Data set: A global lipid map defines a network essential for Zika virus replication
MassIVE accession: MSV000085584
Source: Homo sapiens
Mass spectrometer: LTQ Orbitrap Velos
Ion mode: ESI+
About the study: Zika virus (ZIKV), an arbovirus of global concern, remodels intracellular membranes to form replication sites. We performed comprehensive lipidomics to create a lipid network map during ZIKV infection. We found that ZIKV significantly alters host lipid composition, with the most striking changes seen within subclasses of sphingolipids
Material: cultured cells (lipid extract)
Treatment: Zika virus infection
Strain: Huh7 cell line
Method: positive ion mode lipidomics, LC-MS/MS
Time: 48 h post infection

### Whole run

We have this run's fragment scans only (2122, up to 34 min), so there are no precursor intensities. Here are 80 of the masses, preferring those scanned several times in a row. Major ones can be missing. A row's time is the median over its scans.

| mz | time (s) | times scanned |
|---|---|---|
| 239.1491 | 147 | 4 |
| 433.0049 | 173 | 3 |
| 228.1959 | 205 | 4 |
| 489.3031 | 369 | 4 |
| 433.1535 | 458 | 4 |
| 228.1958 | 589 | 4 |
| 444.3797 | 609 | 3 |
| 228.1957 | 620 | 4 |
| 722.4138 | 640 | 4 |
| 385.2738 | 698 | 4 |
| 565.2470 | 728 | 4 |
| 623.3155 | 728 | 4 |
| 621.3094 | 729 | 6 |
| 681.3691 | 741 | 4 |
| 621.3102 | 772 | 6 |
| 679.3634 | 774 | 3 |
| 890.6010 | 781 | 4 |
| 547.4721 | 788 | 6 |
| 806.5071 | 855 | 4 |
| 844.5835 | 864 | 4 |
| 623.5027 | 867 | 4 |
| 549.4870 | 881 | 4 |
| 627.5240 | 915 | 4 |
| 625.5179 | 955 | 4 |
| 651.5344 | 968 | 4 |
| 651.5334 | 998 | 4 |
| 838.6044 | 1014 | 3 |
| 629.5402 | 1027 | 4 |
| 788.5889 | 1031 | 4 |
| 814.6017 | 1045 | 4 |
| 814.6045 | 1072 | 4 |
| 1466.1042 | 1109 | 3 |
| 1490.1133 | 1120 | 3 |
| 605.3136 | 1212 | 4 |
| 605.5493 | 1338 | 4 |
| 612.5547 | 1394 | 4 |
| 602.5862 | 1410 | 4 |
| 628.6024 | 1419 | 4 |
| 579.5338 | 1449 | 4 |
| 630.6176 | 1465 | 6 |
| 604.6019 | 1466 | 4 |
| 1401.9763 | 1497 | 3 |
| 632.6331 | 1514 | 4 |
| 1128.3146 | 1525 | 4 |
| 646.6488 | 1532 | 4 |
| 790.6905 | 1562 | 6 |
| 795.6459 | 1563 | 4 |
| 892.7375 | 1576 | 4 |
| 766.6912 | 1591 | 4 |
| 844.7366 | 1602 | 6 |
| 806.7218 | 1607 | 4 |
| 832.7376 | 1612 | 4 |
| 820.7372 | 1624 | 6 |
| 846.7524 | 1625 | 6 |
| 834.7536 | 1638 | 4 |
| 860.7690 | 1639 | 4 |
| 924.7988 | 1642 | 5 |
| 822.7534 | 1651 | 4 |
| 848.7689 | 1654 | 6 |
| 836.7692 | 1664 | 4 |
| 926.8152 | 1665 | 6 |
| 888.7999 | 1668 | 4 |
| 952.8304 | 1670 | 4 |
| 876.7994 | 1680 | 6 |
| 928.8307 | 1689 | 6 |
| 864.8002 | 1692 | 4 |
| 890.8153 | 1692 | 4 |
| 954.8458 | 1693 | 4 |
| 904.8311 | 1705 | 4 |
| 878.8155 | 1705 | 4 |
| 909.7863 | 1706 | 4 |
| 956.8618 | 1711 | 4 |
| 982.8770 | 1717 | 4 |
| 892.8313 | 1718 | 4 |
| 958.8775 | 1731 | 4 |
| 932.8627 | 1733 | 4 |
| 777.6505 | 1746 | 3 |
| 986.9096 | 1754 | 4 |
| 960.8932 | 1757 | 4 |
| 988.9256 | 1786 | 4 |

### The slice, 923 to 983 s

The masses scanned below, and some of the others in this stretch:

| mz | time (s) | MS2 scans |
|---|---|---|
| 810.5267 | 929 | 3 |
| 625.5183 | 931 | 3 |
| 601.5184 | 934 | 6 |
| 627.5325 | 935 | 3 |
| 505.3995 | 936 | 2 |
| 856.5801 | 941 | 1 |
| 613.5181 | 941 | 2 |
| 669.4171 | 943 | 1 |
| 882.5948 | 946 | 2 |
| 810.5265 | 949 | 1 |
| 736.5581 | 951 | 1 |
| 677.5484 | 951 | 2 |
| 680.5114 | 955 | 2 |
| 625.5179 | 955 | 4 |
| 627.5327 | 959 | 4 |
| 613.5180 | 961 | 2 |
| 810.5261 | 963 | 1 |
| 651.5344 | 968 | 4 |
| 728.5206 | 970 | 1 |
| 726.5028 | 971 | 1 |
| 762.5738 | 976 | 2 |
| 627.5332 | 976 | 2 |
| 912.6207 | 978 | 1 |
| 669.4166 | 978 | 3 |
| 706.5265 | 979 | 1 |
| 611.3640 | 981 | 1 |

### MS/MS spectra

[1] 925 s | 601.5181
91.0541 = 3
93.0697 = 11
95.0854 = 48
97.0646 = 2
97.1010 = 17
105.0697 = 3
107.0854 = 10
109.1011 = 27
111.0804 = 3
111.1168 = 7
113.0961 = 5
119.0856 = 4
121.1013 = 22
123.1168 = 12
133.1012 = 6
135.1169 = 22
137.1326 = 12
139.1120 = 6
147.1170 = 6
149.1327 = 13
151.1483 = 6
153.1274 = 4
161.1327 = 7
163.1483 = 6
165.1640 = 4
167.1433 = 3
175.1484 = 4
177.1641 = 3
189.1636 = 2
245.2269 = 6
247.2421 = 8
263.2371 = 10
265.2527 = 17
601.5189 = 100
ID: C39H69O4+; most likely C39H70O5 as [M+H-H2O]+. No structure assigned. (p = 0.84).
Assigned peaks:
  601.5189 C39H69O4+ precursor
  265.2527 C18H33O+
  263.2371 C18H31O+
  247.2421 C18H31+
  245.2269 C18H29+
  189.1636 C14H21+
  177.1641 C13H21+
  175.1484 C13H19+
  167.1433 C11H19O+
  165.1640 C12H21+
  163.1483 C12H19+
  161.1327 C12H17+
  153.1274 C10H17O+
  151.1483 C11H19+
  149.1327 C11H17+
  147.1170 C11H15+
  139.1120 C9H15O+
  137.1326 C10H17+
  135.1169 C10H15+
  133.1012 C10H13+
  123.1168 C9H15+
  121.1013 C9H13+
  119.0856 C9H11+
  113.0961 C7H13O+
  111.1168 C8H15+
  111.0804 C7H11O+
  109.1011 C8H13+
  107.0854 C8H11+
  105.0697 C8H9+
  97.1010 C7H13+
  97.0646 C6H9O+
  95.0854 C7H11+
  93.0697 C7H9+
  91.0541 C7H7+

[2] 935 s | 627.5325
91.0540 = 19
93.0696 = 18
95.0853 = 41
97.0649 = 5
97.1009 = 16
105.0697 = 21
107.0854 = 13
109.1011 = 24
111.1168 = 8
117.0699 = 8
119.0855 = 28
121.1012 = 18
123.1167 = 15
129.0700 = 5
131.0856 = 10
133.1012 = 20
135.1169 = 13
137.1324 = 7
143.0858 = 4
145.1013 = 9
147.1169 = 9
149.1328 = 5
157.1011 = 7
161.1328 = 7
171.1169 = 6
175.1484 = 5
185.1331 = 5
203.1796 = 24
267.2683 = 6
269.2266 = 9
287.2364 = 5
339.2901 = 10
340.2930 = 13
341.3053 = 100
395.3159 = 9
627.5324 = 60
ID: C41H71O4+; most likely C41H72O5 as [M+H-H2O]+. No structure assigned. (p = 0.95). Likely class: Glycerolipids.
Assigned peaks:
  627.5324 C41H71O4+ precursor
  395.3159 C24H43O4+
  341.3053 C21H41O3+
  339.2901 C21H39O3+
  287.2364 C20H31O+
  269.2266 C20H29+
  267.2683 C18H35O+
  203.1796 C15H23+
  185.1331 C14H17+
  175.1484 C13H19+
  171.1169 C13H15+
  161.1328 C12H17+
  157.1011 C12H13+
  149.1328 C11H17+
  147.1169 C11H15+
  145.1013 C11H13+
  143.0858 C11H11+
  137.1324 C10H17+
  135.1169 C10H15+
  133.1012 C10H13+
  131.0856 C10H11+
  129.0700 C10H9+
  123.1167 C9H15+
  121.1012 C9H13+
  119.0855 C9H11+
  117.0699 C9H9+
  111.1168 C8H15+
  109.1011 C8H13+
  107.0854 C8H11+
  105.0697 C8H9+
  97.1009 C7H13+
  97.0649 C6H9O+
  95.0853 C7H11+
  93.0696 C7H9+
  91.0540 C7H7+

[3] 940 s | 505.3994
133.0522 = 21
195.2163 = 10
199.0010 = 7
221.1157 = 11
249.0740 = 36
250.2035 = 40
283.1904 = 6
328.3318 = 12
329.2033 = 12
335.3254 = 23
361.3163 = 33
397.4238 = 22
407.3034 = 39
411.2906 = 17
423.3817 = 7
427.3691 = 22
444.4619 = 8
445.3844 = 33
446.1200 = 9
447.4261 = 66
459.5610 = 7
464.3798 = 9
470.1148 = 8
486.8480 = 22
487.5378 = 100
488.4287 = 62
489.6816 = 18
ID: Tentative composition C30H53N2O4+. This scan alone may not settle the call. Much of the strong signal is not assigned to this ion.

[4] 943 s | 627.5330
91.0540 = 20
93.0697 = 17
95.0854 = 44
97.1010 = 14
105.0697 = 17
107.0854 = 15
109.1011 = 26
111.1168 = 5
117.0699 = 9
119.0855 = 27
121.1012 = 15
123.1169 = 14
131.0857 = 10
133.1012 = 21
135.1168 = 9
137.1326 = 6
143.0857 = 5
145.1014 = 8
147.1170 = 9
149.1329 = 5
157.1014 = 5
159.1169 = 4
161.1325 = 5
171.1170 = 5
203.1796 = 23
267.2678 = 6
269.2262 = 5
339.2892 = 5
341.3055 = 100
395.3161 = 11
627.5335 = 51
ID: C41H71O4+; most likely C41H72O5 as [M+H-H2O]+. No structure assigned. (p = 0.95).
Assigned peaks:
  627.5335 C41H71O4+ precursor
  395.3161 C24H43O4+
  341.3055 C21H41O3+
  339.2892 C21H39O3+
  269.2262 C20H29+
  267.2678 C18H35O+
  203.1796 C15H23+
  171.1170 C13H15+
  161.1325 C12H17+
  159.1169 C12H15+
  157.1014 C12H13+
  149.1329 C11H17+
  147.1170 C11H15+
  145.1014 C11H13+
  143.0857 C11H11+
  137.1326 C10H17+
  135.1168 C10H15+
  133.1012 C10H13+
  131.0857 C10H11+
  123.1169 C9H15+
  121.1012 C9H13+
  119.0855 C9H11+
  117.0699 C9H9+
  111.1168 C8H15+
  109.1011 C8H13+
  107.0854 C8H11+
  105.0697 C8H9+
  97.1010 C7H13+
  95.0854 C7H11+
  93.0697 C7H9+
  91.0540 C7H7+

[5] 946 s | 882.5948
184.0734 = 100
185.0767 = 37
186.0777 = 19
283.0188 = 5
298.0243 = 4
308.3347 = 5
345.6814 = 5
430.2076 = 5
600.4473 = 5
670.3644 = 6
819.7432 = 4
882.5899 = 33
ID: PC 44:10, C52H84NO8P, [M+H]+; phosphatidylcholine by its class-specific fragments. Only the total of carbons and double bonds is known.
Assigned peaks:
  184.0734 C5H15NO4P+

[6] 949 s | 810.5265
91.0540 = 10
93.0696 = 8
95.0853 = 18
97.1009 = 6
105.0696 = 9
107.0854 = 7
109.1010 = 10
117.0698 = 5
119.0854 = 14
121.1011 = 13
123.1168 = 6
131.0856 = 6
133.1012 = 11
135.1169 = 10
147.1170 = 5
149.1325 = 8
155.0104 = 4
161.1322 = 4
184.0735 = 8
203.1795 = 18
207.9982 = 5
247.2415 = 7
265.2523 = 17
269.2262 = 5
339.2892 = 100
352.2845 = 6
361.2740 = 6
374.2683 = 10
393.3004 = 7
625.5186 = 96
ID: Level 3: PS 38:5 | C44H76NO10P | [M+H]+. Sum composition; the individual chains are not resolved.
Assigned peaks:
  393.3004 C24H41O4+
  374.2683 C23H36NO3+
  361.2740 C23H37O3+
  352.2845 C21H38NO3+
  339.2892 C21H39O3+
  269.2262 C20H29+
  265.2523 C18H33O+
  247.2415 C18H31+
  203.1795 C15H23+
  161.1322 C12H17+
  155.0104 C3H8O5P+
  149.1325 C11H17+
  147.1170 C11H15+
  135.1169 C10H15+
  133.1012 C10H13+
  131.0856 C10H11+
  123.1168 C9H15+
  121.1011 C9H13+
  119.0854 C9H11+
  117.0698 C9H9+
  109.1010 C8H13+
  107.0854 C8H11+
  105.0696 C8H9+
  97.1009 C7H13+
  95.0853 C7H11+
  93.0696 C7H9+
  91.0540 C7H7+

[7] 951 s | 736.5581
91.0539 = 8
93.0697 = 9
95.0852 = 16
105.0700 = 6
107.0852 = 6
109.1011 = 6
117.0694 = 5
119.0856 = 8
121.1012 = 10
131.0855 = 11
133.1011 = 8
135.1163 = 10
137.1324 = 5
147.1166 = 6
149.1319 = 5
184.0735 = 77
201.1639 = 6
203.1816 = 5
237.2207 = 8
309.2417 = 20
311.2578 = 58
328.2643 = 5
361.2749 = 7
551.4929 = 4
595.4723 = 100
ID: Small ions: 149.1319 C11H17+, 147.1166 C11H15+, 137.1324 C10H17+, 135.1163 C10H15+, 133.1011 C10H13+, 131.0855 C10H11+, 121.1012 C9H13+, 119.0856 C9H11+, 117.0694 C9H9+, 109.1011 C8H13+, 107.0852 C8H11+, 105.0700 C8H9+, 95.0852 C7H11+, 93.0697 C7H9+, 91.0539 C7H7+.

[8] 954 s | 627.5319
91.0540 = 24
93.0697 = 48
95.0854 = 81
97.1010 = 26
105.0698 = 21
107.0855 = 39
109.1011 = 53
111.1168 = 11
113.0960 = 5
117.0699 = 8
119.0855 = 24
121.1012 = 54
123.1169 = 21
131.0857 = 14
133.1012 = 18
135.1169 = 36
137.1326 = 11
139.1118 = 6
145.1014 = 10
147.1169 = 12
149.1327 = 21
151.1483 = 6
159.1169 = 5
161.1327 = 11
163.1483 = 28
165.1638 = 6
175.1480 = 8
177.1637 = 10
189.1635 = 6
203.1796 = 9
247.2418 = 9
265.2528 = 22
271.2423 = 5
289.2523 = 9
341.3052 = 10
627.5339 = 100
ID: C41H71O4+; most likely C41H72O5 as [M+H-H2O]+. No structure assigned. (p = 0.99). Likely class: Glycerolipids.
Assigned peaks:
  627.5339 C41H71O4+ precursor
  341.3052 C21H41O3+
  289.2523 C20H33O+
  271.2423 C20H31+
  265.2528 C18H33O+
  247.2418 C18H31+
  203.1796 C15H23+
  189.1635 C14H21+
  177.1637 C13H21+
  175.1480 C13H19+
  165.1638 C12H21+
  163.1483 C12H19+
  161.1327 C12H17+
  159.1169 C12H15+
  151.1483 C11H19+
  149.1327 C11H17+
  147.1169 C11H15+
  145.1014 C11H13+
  139.1118 C9H15O+
  137.1326 C10H17+
  135.1169 C10H15+
  133.1012 C10H13+
  131.0857 C10H11+
  123.1169 C9H15+
  121.1012 C9H13+
  119.0855 C9H11+
  117.0699 C9H9+
  113.0960 C7H13O+
  111.1168 C8H15+
  109.1011 C8H13+
  107.0855 C8H11+
  105.0698 C8H9+
  97.1010 C7H13+
  95.0854 C7H11+
  93.0697 C7H9+
  91.0540 C7H7+

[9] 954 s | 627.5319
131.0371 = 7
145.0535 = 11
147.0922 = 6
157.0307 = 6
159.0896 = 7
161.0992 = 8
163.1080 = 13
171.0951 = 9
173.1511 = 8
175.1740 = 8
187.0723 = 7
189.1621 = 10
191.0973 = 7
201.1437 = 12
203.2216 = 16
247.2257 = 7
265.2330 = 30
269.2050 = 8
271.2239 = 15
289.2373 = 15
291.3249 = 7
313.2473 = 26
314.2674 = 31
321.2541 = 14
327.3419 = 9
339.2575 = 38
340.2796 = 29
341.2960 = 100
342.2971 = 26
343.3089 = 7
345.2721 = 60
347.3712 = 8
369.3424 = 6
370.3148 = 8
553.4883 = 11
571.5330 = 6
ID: Ion formula C41H71O4+; adduct and structure open. This scan alone may not settle the call. Much of the strong signal is not assigned to this ion.

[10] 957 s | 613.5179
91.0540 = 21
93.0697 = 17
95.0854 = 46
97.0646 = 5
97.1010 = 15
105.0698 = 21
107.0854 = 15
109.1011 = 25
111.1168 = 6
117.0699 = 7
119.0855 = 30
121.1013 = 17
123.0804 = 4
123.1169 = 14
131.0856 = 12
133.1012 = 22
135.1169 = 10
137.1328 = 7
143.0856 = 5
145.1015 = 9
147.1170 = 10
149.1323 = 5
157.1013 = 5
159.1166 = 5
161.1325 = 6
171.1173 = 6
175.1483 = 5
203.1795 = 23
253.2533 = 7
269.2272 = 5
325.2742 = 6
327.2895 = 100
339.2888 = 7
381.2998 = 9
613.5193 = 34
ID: Tentative composition C40H69O4+.
Assigned peaks:
  613.5193 C40H69O4+ precursor
  381.2998 C23H41O4+
  339.2888 C21H39O3+
  327.2895 C20H39O3+
  325.2742 C20H37O3+
  269.2272 C20H29+
  253.2533 C17H33O+
  203.1795 C15H23+
  175.1483 C13H19+
  171.1173 C13H15+
  161.1325 C12H17+
  159.1166 C12H15+
  157.1013 C12H13+
  149.1323 C11H17+
  147.1170 C11H15+
  145.1015 C11H13+
  143.0856 C11H11+
  137.1328 C10H17+
  135.1169 C10H15+
  133.1012 C10H13+
  131.0856 C10H11+
  123.1169 C9H15+
  123.0804 C8H11O+
  121.1013 C9H13+
  119.0855 C9H11+
  117.0699 C9H9+
  111.1168 C8H15+
  109.1011 C8H13+
  107.0854 C8H11+
  105.0698 C8H9+
  97.1010 C7H13+
  97.0646 C6H9O+
  95.0854 C7H11+
  93.0697 C7H9+
  91.0540 C7H7+

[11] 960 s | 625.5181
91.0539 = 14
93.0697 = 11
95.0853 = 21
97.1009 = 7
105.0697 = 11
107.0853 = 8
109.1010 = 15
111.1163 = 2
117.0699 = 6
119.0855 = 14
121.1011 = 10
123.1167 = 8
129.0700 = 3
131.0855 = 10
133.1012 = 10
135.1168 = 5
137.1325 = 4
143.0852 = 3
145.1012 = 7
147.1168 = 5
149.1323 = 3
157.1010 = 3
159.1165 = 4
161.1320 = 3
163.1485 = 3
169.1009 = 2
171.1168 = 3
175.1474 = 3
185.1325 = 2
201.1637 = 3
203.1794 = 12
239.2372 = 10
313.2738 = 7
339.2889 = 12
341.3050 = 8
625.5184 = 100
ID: Ion formula C41H69O4+; adduct and structure open. (p = 0.98).
Assigned peaks:
  625.5184 C41H69O4+ precursor
  341.3050 C21H41O3+
  339.2889 C21H39O3+
  313.2738 C19H37O3+
  239.2372 C16H31O+
  203.1794 C15H23+
  201.1637 C15H21+
  185.1325 C14H17+
  175.1474 C13H19+
  171.1168 C13H15+
  169.1009 C13H13+
  163.1485 C12H19+
  161.1320 C12H17+
  159.1165 C12H15+
  157.1010 C12H13+
  149.1323 C11H17+
  147.1168 C11H15+
  145.1012 C11H13+
  143.0852 C11H11+
  137.1325 C10H17+
  135.1168 C10H15+
  133.1012 C10H13+
  131.0855 C10H11+
  129.0700 C10H9+
  123.1167 C9H15+
  121.1011 C9H13+
  119.0855 C9H11+
  117.0699 C9H9+
  111.1163 C8H15+
  109.1010 C8H13+
  107.0853 C8H11+
  105.0697 C8H9+
  97.1009 C7H13+
  95.0853 C7H11+
  93.0697 C7H9+
  91.0539 C7H7+

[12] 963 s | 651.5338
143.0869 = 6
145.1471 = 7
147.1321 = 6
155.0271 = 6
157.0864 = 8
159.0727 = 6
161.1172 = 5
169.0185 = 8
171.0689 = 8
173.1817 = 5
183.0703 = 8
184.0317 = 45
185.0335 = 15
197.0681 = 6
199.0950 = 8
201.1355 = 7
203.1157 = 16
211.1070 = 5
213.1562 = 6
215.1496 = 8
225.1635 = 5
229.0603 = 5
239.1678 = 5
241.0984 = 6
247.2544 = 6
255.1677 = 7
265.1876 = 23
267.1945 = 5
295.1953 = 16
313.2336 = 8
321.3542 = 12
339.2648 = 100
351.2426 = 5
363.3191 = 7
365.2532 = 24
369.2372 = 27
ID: Ion formula C43H71O4+; adduct and structure open. This scan alone may not settle the call. Much of the strong signal is not assigned to this ion.

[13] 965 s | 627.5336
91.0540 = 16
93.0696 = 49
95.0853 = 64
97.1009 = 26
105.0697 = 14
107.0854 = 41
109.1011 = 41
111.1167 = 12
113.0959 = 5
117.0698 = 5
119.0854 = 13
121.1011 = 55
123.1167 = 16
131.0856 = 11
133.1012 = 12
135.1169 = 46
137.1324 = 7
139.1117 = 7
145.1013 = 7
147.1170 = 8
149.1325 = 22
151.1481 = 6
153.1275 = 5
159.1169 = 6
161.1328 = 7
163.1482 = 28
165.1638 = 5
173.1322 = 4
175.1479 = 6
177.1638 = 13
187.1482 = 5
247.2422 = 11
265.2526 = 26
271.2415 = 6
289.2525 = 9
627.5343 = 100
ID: C41H71O4+; most likely C41H72O5 as [M+H-H2O]+. No structure assigned. (p = 0.99).
Assigned peaks:
  627.5343 C41H71O4+ precursor
  289.2525 C20H33O+
  271.2415 C20H31+
  265.2526 C18H33O+
  247.2422 C18H31+
  187.1482 C14H19+
  177.1638 C13H21+
  175.1479 C13H19+
  173.1322 C13H17+
  165.1638 C12H21+
  163.1482 C12H19+
  161.1328 C12H17+
  159.1169 C12H15+
  153.1275 C10H17O+
  151.1481 C11H19+
  149.1325 C11H17+
  147.1170 C11H15+
  145.1013 C11H13+
  139.1117 C9H15O+
  137.1324 C10H17+
  135.1169 C10H15+
  133.1012 C10H13+
  131.0856 C10H11+
  123.1167 C9H15+
  121.1011 C9H13+
  119.0854 C9H11+
  117.0698 C9H9+
  113.0959 C7H13O+
  111.1167 C8H15+
  109.1011 C8H13+
  107.0854 C8H11+
  105.0697 C8H9+
  97.1009 C7H13+
  95.0853 C7H11+
  93.0696 C7H9+
  91.0540 C7H7+

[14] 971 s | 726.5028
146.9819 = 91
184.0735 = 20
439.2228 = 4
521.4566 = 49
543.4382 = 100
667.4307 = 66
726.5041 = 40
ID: C38H74NNaO8P+; most likely C38H74NO8P as [M+Na]+. No structure assigned. (p = 0.87). Likely class: Glycerophospholipids.
Assigned peaks:
  726.5041 C38H74NNaO8P+ precursor
  667.4307 C35H65NaO8P+ (loss of C3H9N)
  543.4382 C33H60NaO4+ (loss of C5H14NO4P)
  521.4566 C33H61O4+
  439.2228 C21H37NaO6P+
  146.9819 C2H5NaO4P+

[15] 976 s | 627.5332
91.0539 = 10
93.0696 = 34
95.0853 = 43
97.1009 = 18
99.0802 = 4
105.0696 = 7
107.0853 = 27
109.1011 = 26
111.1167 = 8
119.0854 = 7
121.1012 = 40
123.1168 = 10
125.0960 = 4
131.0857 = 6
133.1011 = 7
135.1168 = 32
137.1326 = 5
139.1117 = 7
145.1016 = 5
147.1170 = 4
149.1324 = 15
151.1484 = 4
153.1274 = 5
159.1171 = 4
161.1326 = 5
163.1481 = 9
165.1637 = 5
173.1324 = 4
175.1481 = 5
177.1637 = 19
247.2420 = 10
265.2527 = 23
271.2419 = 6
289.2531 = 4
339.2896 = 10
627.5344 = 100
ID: C41H71O4+; most likely C41H72O5 as [M+H-H2O]+. No structure assigned. (p = 0.99).
Assigned peaks:
  627.5344 C41H71O4+ precursor
  339.2896 C21H39O3+
  289.2531 C20H33O+
  271.2419 C20H31+
  265.2527 C18H33O+
  247.2420 C18H31+
  177.1637 C13H21+
  175.1481 C13H19+
  173.1324 C13H17+
  165.1637 C12H21+
  163.1481 C12H19+
  161.1326 C12H17+
  159.1171 C12H15+
  153.1274 C10H17O+
  151.1484 C11H19+
  149.1324 C11H17+
  147.1170 C11H15+
  145.1016 C11H13+
  139.1117 C9H15O+
  137.1326 C10H17+
  135.1168 C10H15+
  133.1011 C10H13+
  131.0857 C10H11+
  125.0960 C8H13O+
  123.1168 C9H15+
  121.1012 C9H13+
  119.0854 C9H11+
  111.1167 C8H15+
  109.1011 C8H13+
  107.0853 C8H11+
  105.0696 C8H9+
  99.0802 C6H11O+
  97.1009 C7H13+
  95.0853 C7H11+
  93.0696 C7H9+
  91.0539 C7H7+

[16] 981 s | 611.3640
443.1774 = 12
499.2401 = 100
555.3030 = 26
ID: Tentative composition C40H52O3P+. (p = 0.66). Likely class: Benzene and substituted derivatives.
Assigned peaks:
  555.3030 C36H44O3P+ (loss of C4H8)
  499.2401 C32H36O3P+ (loss of C8H16)
  443.1774 C28H28O3P+ (loss of C12H24)
Chance of each structure for C40H51O3P [M+H]+:
  CC(C)(C)c1ccc(OP(Oc2ccc(-c3ccccc3)cc2)Oc2ccc(C(C)(C)C)cc2C(C)(C)C)c(C(C)(C)C)c1 (in silico): 10%
  something else: 90%

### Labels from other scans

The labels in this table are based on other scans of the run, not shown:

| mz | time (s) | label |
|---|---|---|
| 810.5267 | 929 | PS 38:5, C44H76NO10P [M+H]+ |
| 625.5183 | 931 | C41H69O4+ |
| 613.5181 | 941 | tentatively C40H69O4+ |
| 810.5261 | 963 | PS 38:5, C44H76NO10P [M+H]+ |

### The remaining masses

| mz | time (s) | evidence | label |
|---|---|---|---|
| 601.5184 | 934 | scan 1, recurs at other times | probably C39H70O5 [M+H-H2O]+ (perhaps background, or a peak's tail) |
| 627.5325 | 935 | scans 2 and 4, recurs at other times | probably C41H72O5 [M+H-H2O]+ (perhaps background, or a peak's tail) |
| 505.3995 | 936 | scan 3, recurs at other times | tentatively C30H53N2O4+ (the spectrum may be mixed) (perhaps background, or a peak's tail) |
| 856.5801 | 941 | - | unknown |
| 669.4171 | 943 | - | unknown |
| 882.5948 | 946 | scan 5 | PC 44:10, C52H84NO8P [M+H]+ |
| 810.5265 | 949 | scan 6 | PS 38:5, C44H76NO10P [M+H]+ |
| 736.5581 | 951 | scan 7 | unknown |
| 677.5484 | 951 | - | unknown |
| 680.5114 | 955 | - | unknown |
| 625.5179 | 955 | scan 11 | C41H69O4+ |
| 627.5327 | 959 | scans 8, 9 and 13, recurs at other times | probably C41H72O5 [M+H-H2O]+ (perhaps background, or a peak's tail) |
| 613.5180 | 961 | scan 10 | tentatively C40H69O4+ |
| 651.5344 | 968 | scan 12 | probably C43H71O4+ (the spectrum may be mixed) |
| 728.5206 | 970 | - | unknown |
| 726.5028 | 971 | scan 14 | probably C38H74NO8P [M+Na]+ |
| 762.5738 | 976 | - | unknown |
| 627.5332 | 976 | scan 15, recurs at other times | probably C41H72O5 [M+H-H2O]+ (perhaps background, or a peak's tail) |
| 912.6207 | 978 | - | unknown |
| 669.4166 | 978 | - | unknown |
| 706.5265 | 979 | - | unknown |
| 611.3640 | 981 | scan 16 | tentatively C40H52O3P+ |